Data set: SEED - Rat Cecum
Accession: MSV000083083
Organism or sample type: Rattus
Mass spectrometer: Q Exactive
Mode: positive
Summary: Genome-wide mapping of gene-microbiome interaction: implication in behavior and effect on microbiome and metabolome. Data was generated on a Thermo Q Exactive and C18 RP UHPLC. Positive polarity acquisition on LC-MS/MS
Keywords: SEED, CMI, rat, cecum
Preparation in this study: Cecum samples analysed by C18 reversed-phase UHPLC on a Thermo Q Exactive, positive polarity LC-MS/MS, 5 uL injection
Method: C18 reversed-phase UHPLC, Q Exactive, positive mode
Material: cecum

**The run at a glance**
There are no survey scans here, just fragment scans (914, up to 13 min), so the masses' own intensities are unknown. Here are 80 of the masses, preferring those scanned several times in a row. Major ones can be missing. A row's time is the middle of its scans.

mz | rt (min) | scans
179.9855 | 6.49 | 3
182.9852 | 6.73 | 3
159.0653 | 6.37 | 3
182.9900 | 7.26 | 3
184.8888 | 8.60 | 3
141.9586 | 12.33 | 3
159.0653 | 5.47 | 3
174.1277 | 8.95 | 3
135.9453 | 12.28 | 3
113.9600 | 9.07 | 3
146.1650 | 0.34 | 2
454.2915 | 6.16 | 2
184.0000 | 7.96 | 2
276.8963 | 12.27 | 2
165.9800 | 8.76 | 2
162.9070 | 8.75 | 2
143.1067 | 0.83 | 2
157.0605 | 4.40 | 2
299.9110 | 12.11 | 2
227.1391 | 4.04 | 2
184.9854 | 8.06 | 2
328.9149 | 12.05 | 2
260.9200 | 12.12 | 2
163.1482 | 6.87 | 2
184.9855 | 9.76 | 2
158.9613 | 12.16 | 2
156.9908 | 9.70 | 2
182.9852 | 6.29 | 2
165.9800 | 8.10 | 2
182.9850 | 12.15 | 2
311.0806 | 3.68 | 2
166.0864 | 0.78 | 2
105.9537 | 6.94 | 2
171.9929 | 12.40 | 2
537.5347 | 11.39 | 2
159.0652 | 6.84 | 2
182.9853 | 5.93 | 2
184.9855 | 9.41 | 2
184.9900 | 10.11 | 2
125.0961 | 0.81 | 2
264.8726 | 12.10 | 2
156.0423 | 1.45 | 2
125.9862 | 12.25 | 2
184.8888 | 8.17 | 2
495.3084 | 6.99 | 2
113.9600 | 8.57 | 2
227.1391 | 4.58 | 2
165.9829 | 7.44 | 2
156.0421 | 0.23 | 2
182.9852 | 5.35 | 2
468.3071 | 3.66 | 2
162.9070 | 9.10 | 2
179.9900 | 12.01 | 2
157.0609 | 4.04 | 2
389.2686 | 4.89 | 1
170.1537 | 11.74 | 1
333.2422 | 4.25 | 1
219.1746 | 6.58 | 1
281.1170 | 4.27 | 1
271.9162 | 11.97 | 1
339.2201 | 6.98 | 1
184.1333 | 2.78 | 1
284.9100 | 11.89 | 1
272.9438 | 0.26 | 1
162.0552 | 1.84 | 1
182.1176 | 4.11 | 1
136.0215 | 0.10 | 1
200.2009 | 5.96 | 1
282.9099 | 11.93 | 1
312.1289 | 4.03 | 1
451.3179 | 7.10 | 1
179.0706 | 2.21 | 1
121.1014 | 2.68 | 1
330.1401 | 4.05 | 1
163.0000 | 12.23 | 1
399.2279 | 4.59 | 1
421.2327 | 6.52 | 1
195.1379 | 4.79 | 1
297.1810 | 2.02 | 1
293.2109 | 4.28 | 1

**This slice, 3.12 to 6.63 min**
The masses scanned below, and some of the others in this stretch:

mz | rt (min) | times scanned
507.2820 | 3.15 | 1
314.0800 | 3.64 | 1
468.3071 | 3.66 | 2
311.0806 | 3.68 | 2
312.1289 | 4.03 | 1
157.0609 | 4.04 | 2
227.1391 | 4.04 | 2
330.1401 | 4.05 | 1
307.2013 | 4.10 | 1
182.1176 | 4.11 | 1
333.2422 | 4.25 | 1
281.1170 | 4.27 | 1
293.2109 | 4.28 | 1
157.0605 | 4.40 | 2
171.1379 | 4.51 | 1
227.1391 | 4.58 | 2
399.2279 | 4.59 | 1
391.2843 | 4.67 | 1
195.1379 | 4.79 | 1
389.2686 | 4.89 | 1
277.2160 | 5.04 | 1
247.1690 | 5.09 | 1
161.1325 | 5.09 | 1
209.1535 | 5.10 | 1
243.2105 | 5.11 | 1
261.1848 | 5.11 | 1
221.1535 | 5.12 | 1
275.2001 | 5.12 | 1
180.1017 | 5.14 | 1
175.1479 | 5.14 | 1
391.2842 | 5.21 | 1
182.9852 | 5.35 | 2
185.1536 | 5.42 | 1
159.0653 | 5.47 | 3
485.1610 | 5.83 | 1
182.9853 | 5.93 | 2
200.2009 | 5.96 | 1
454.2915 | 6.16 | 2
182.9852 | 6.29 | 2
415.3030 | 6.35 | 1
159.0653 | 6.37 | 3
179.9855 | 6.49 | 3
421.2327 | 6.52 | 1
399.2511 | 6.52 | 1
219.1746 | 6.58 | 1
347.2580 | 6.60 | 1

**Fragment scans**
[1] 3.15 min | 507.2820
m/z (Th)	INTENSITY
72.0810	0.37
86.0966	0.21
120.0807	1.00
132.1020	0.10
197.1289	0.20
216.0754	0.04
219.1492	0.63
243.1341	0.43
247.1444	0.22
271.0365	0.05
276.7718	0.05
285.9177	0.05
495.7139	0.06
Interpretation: Likely formula C25H38N4O7 ([M+H]+, ion C25H39N4O7+). Estimated probability 0.97.
Fragment ions: 72.0810: C4H10N+; 86.0966: C5H12N+; 120.0807: C8H10N+; 132.1020: C6H14NO2+; 197.1289: C10H17N2O2+; 219.1492: C13H19N2O+; 243.1341: C11H19N2O4+; 247.1444: C14H19N2O2+

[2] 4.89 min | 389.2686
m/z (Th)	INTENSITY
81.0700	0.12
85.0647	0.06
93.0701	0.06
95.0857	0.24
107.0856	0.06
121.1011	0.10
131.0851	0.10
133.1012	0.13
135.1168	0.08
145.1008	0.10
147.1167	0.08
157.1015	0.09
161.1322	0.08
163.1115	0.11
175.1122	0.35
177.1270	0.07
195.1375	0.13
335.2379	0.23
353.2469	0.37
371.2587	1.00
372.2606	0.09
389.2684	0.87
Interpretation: Level 3: related to the [M+H-H2O]+ ion of Hyodeoxycholic acid, CC(CCC(=O)O)C1CCC2C3CC(O)C4CC(O)CCC4(C)C3CCC12C, with +O -H2 (+13.9793 Da). That gives C24H37O4+. The link is tentative.
Fragment ions: 81.0700: C6H9+; 85.0647: C5H9O+; 93.0701: C7H9+; 95.0857: C7H11+; 107.0856: C8H11+; 121.1011: C9H13+; 133.1012: C10H13+; 135.1168: C10H15+; 145.1008: C11H13+; 147.1167: C11H15+; 161.1322: C12H17+; 163.1115: C11H15O+; 175.1122: C12H15O+; 177.1270: C12H17O+; 195.1375: C12H19O2+ loss of C12H18O2; 335.2379: C24H31O+ loss of 3 H2O; 353.2469: C24H33O2+ loss of 2 H2O; 371.2587: C24H35O3+ loss of H2O; 389.2684: precursor

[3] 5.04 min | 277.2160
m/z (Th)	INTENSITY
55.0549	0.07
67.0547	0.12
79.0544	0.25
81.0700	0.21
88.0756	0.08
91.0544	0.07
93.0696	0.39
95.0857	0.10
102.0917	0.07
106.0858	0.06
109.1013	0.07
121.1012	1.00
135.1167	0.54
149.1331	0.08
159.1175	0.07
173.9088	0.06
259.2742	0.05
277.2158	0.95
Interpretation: The ion is C18H29O2+. Estimated probability 1.00. Likely class: Fatty Acyls.
Fragment ions: 55.0549: C4H7+; 67.0547: C5H7+; 79.0544: C6H7+ loss of C12H22O2; 81.0700: C6H9+ loss of C12H20O2; 91.0544: C7H7+ loss of C11H22O2; 93.0696: C7H9+ loss of C11H20O2; 95.0857: C7H11+ loss of C11H18O2; 109.1013: C8H13+ loss of C10H16O2; 121.1012: C9H13+ loss of C9H16O2; 135.1167: C10H15+ loss of C8H14O2; 149.1331: C11H17+ loss of C7H12O2; 159.1175: C12H15+ loss of C6H14O2; 277.2158: precursor

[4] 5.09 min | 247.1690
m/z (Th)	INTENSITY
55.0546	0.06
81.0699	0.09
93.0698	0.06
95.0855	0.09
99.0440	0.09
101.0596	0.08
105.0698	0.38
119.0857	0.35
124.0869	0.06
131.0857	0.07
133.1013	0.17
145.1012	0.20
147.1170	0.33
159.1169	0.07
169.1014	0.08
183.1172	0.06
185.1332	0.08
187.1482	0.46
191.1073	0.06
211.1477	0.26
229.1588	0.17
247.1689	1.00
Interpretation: The ion is C16H23O2+. Estimated probability 1.00.
Fragment ions: 55.0546: C4H7+ loss of C12H16O2; 81.0699: C6H9+ loss of C10H14O2; 93.0698: C7H9+ loss of C9H14O2; 95.0855: C7H11+ loss of C9H12O2; 99.0440: C5H7O2+ loss of C11H16; 101.0596: C5H9O2+ loss of C11H14; 105.0698: C8H9+ loss of C8H14O2; 119.0857: C9H11+ loss of C7H12O2; 131.0857: C10H11+ loss of C6H12O2; 133.1013: C10H13+ loss of C6H10O2; 145.1012: C11H13+ loss of C5H10O2; 147.1170: C11H15+ loss of C5H8O2; 159.1169: C12H15+ loss of C4H8O2; 169.1014: C13H13+; 183.1172: C14H15+; 185.1332: C14H17+ loss of C2H6O2; 187.1482: C14H19+ loss of C2H4O2; 191.1073: C12H15O2+ loss of C4H8; 211.1477: C16H19+ loss of 2 H2O; 229.1588: C16H21O+ loss of H2O; 247.1689: precursor

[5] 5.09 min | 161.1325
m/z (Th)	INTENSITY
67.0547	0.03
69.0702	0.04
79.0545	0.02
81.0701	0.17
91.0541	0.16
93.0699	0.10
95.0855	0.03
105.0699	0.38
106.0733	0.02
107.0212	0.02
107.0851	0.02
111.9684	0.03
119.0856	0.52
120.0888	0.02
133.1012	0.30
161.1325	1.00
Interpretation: The ion is C12H17+. Estimated probability 0.99.
Fragment ions: 67.0547: C5H7+ loss of C7H10; 69.0702: C5H9+ loss of C7H8; 79.0545: C6H7+ loss of C6H10; 81.0701: C6H9+ loss of C6H8; 91.0541: C7H7+ loss of C5H10; 93.0699: C7H9+ loss of C5H8; 95.0855: C7H11+ loss of C5H6; 105.0699: C8H9+ loss of C4H8; 107.0851: C8H11+ loss of C4H6; 119.0856: C9H11+ loss of C3H6; 133.1012: C10H13+ loss of C2H4; 161.1325: precursor

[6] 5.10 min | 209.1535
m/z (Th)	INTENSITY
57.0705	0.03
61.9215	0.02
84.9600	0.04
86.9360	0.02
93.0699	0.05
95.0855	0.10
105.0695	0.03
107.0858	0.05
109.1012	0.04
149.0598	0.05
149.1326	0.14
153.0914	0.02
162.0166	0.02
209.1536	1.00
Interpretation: The ion is C13H21O2+. Estimated probability 0.99.
Fragment ions: 57.0705: C4H9+ loss of C9H12O2; 93.0699: C7H9+ loss of C6H12O2; 95.0855: C7H11+ loss of C6H10O2; 105.0695: C8H9+ loss of C5H12O2; 107.0858: C8H11+ loss of C5H10O2; 109.1012: C8H13+ loss of C5H8O2; 149.1326: C11H17+ loss of C2H4O2; 153.0914: C9H13O2+ loss of C4H8; 209.1536: precursor

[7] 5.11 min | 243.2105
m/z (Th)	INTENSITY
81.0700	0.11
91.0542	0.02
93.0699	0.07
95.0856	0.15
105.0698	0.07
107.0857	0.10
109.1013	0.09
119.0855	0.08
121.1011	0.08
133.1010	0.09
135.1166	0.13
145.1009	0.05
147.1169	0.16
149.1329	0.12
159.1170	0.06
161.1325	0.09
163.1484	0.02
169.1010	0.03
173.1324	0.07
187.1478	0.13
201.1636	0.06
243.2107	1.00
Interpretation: The ion is C18H27+. Estimated probability 1.00.
Fragment ions: 81.0700: C6H9+ loss of C12H18; 91.0542: C7H7+ loss of C11H20; 93.0699: C7H9+ loss of C11H18; 95.0856: C7H11+ loss of C11H16; 105.0698: C8H9+ loss of C10H18; 107.0857: C8H11+ loss of C10H16; 109.1013: C8H13+ loss of C10H14; 119.0855: C9H11+ loss of C9H16; 121.1011: C9H13+ loss of C9H14; 133.1010: C10H13+ loss of C8H14; 135.1166: C10H15+ loss of C8H12; 145.1009: C11H13+ loss of C7H14; 147.1169: C11H15+ loss of C7H12; 149.1329: C11H17+ loss of C7H10; 159.1170: C12H15+ loss of C6H12; 161.1325: C12H17+ loss of C6H10; 163.1484: C12H19+ loss of C6H8; 173.1324: C13H17+ loss of C5H10; 187.1478: C14H19+ loss of C4H8; 201.1636: C15H21+ loss of C3H6; 243.2107: precursor

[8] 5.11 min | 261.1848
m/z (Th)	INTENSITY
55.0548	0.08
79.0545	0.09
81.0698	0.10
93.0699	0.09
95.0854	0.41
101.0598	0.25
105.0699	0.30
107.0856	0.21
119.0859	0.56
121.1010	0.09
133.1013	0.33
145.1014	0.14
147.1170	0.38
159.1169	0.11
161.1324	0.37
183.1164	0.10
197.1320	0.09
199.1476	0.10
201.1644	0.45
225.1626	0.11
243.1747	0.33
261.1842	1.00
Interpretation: The ion is C17H25O2+. Estimated probability 1.00.
Fragment ions: 55.0548: C4H7+; 79.0545: C6H7+ loss of C11H18O2; 81.0698: C6H9+ loss of C11H16O2; 93.0699: C7H9+ loss of C10H16O2; 95.0854: C7H11+ loss of C10H14O2; 101.0598: C5H9O2+ loss of C12H16; 105.0699: C8H9+ loss of C9H16O2; 107.0856: C8H11+ loss of C9H14O2; 119.0859: C9H11+ loss of C8H14O2; 121.1010: C9H13+ loss of C8H12O2; 133.1013: C10H13+ loss of C7H12O2; 145.1014: C11H13+ loss of C6H12O2; 147.1170: C11H15+ loss of C6H10O2; 159.1169: C12H15+ loss of C5H10O2; 161.1324: C12H17+ loss of C5H8O2; 183.1164: C14H15+; 197.1320: C15H17+; 199.1476: C15H19+ loss of C2H6O2; 201.1644: C15H21+ loss of C2H4O2; 243.1747: C17H23O+ loss of H2O; 261.1842: precursor

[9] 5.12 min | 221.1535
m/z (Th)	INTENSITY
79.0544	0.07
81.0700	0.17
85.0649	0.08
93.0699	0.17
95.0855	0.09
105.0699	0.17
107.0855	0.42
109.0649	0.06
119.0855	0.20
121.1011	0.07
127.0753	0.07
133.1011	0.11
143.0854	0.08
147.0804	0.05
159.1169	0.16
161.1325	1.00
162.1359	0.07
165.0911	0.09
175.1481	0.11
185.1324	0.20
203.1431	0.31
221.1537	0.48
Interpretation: The ion is C14H21O2+. Estimated probability 1.00.
Fragment ions: 79.0544: C6H7+ loss of C8H14O2; 81.0700: C6H9+ loss of C8H12O2; 85.0649: C5H9O+ loss of C9H12O; 93.0699: C7H9+ loss of C7H12O2; 95.0855: C7H11+ loss of C7H10O2; 105.0699: C8H9+ loss of C6H12O2; 107.0855: C8H11+ loss of C6H10O2; 109.0649: C7H9O+ loss of C7H12O; 119.0855: C9H11+ loss of C5H10O2; 121.1011: C9H13+ loss of C5H8O2; 127.0753: C7H11O2+ loss of C7H10; 133.1011: C10H13+ loss of C4H8O2; 143.0854: C11H11+; 147.0804: C10H11O+ loss of C4H10O; 159.1169: C12H15+ loss of C2H6O2; 161.1325: C12H17+ loss of C2H4O2; 165.0911: C10H13O2+ loss of C4H8; 175.1481: C13H19+ loss of CH2O2; 185.1324: C14H17+ loss of 2 H2O; 203.1431: C14H19O+ loss of H2O; 221.1537: precursor

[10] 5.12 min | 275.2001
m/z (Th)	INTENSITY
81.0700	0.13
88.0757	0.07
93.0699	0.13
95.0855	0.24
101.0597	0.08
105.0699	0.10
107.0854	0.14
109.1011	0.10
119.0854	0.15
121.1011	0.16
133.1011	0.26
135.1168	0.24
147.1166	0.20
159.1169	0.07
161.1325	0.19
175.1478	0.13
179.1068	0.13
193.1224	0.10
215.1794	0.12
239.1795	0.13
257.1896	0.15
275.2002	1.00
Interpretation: Formula only (level 4): ion C18H27O2+; adduct uncertain.
Fragment ions: 81.0700: C6H9+ loss of C12H18O2; 93.0699: C7H9+ loss of C11H18O2; 95.0855: C7H11+ loss of C11H16O2; 101.0597: C5H9O2+ loss of C13H18; 105.0699: C8H9+ loss of C10H18O2; 107.0854: C8H11+ loss of C10H16O2; 109.1011: C8H13+ loss of C10H14O2; 119.0854: C9H11+ loss of C9H16O2; 121.1011: C9H13+ loss of C9H14O2; 133.1011: C10H13+ loss of C8H14O2; 135.1168: C10H15+ loss of C8H12O2; 147.1166: C11H15+ loss of C7H12O2; 159.1169: C12H15+ loss of C6H12O2; 161.1325: C12H17+ loss of C6H10O2; 175.1478: C13H19+ loss of C5H8O2; 179.1068: C11H15O2+ loss of C7H12; 193.1224: C12H17O2+ loss of C6H10; 215.1794: C16H23+ loss of C2H4O2; 239.1795: C18H23+ loss of 2 H2O; 257.1896: C18H25O+ loss of H2O; 275.2002: precursor

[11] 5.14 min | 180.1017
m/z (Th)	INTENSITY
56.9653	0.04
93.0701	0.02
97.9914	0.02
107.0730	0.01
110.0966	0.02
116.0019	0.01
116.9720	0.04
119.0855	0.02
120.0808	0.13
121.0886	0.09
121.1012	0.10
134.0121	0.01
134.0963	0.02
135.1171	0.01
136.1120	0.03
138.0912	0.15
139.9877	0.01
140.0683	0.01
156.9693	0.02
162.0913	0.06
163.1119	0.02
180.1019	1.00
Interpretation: The ion is C10H14NO2+. Estimated probability 0.99.
Fragment ions: 93.0701: C7H9+ loss of C3H5NO2; 110.0966: C7H12N+ loss of C3H2O2; 119.0855: C9H11+ loss of CH3NO2; 120.0808: C8H10N+ loss of C2H4O2; 121.0886: C8H11N+•; 121.1012: C9H13+ loss of CHNO2; 134.0963: C9H12N+ loss of CH2O2; 136.1120: C9H14N+ loss of CO2; 138.0912: C8H12NO+ loss of C2H2O; 162.0913: C10H12NO+ loss of H2O; 180.1019: precursor

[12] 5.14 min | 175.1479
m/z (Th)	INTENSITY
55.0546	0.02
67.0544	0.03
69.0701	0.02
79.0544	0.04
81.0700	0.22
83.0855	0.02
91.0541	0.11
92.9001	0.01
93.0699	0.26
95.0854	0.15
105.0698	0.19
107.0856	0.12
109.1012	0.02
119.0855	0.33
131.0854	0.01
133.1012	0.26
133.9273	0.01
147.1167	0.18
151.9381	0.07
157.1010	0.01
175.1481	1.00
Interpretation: The ion is C13H19+. Estimated probability 1.00.
Fragment ions: 55.0546: C4H7+ loss of C9H12; 67.0544: C5H7+ loss of C8H12; 69.0701: C5H9+ loss of C8H10; 79.0544: C6H7+ loss of C7H12; 81.0700: C6H9+ loss of C7H10; 83.0855: C6H11+ loss of C7H8; 91.0541: C7H7+ loss of C6H12; 93.0699: C7H9+ loss of C6H10; 95.0854: C7H11+ loss of C6H8; 105.0698: C8H9+ loss of C5H10; 107.0856: C8H11+ loss of C5H8; 109.1012: C8H13+ loss of C5H6; 119.0855: C9H11+ loss of C4H8; 133.1012: C10H13+ loss of C3H6; 147.1167: C11H15+ loss of C2H4; 175.1481: precursor

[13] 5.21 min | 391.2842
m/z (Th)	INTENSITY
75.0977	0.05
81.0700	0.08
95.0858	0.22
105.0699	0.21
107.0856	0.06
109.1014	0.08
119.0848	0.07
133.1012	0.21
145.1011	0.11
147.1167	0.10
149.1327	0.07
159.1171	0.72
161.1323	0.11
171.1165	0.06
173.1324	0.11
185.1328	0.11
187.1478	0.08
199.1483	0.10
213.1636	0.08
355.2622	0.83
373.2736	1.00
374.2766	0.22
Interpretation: The ion is C24H39O4+. Estimated probability 1.00. Likely class: Steroids and steroid derivatives.
Fragment ions: 81.0700: C6H9+; 95.0858: C7H11+; 105.0699: C8H9+; 107.0856: C8H11+; 109.1014: C8H13+; 119.0848: C9H11+; 133.1012: C10H13+; 145.1011: C11H13+; 147.1167: C11H15+; 149.1327: C11H17+; 159.1171: C12H15+; 161.1323: C12H17+; 171.1165: C13H15+; 173.1324: C13H17+; 185.1328: C14H17+; 187.1478: C14H19+; 199.1483: C15H19+ loss of C9H20O4; 213.1636: C16H21+ loss of C8H18O4; 355.2622: C24H35O2+ loss of 2 H2O; 373.2736: C24H37O3+ loss of H2O

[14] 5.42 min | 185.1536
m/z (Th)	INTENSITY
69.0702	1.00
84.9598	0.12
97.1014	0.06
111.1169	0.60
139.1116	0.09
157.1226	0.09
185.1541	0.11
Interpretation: The ion is C11H21O2+. Estimated probability 1.00.
Fragment ions: 69.0702: C5H9+ loss of C6H12O2; 97.1014: C7H13+ loss of C4H8O2; 111.1169: C8H15+ loss of C3H6O2; 139.1116: C9H15O+ loss of C2H6O; 157.1226: C9H17O2+ loss of C2H4; 185.1541: precursor

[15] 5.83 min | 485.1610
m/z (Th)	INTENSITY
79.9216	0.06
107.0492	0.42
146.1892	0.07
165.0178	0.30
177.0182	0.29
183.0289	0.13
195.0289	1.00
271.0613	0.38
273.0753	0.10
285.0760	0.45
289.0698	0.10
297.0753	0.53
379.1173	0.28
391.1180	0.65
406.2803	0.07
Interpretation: Likely formula C29H24O7 ([M+H]+, ion C29H25O7+). Estimated probability 0.99. Likely class: Diarylheptanoids.
Fragment ions: 107.0492: C7H7O+; 165.0178: C8H5O4+; 177.0182: C9H5O4+; 183.0289: C8H7O5+; 195.0289: C9H7O5+; 273.0753: C15H13O5+; 285.0760: C16H13O5+; 289.0698: C15H13O6+ loss of C14H12O; 297.0753: C17H13O5+ loss of C12H12O2; 379.1173: C22H19O6+ loss of C7H6O; 391.1180: C23H19O6+ loss of C6H6O

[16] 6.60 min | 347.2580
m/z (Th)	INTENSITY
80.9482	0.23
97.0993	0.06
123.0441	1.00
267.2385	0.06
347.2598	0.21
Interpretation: The ion is C22H35O3+. Estimated probability 0.92.
Fragment ions: 123.0441: C7H7O2+; 347.2598: precursor

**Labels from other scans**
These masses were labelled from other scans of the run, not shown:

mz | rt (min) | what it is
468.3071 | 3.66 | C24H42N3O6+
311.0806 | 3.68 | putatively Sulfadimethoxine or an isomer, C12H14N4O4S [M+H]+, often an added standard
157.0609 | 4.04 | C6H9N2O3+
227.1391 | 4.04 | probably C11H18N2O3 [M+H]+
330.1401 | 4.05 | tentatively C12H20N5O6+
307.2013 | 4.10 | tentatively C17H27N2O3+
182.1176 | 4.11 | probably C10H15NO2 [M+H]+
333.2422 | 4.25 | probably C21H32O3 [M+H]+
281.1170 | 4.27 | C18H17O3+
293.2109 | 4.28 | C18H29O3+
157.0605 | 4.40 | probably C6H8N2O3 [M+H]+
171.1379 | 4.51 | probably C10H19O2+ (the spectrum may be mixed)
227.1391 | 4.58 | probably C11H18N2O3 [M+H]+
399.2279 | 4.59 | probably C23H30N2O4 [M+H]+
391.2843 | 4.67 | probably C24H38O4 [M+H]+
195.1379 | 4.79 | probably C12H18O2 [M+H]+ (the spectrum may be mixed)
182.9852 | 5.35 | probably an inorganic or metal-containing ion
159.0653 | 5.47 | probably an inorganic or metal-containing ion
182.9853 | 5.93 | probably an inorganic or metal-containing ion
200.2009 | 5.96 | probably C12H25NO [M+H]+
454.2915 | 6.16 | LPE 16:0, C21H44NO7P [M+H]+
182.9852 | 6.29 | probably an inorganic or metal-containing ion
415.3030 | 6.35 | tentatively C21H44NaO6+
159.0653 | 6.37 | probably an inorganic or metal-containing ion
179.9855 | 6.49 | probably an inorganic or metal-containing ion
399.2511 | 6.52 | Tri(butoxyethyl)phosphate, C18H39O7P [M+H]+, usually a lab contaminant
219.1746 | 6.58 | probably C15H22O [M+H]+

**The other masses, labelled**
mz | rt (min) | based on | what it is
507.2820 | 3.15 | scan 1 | probably C25H38N4O7 [M+H]+
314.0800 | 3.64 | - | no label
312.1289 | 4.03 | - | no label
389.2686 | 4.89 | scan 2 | C24H37O4+
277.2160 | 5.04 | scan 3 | C18H29O2+
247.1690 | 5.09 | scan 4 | C16H23O2+
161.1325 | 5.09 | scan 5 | C12H17+
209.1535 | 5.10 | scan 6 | C13H21O2+
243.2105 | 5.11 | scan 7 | C18H27+
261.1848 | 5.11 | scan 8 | C17H25O2+
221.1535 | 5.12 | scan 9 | C14H21O2+
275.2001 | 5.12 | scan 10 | C18H27O2+
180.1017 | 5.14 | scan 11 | C10H14NO2+
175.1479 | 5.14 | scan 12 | C13H19+
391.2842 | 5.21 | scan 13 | C24H39O4+
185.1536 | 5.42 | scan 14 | C11H21O2+
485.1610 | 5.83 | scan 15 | probably C29H24O7 [M+H]+
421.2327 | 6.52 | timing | probably [M+Na]+ of the molecule that gives 399.2511 (Tri(butoxyethyl)phosphate), usually a lab contaminant
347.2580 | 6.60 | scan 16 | C22H35O3+

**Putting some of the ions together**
- At 6.52 min, 2 masses probably come from one molecule, Tri(butoxyethyl)phosphate (C18H39O7P), usually a lab contaminant: 399.2511 [M+H]+ and 421.2327 [M+Na]+.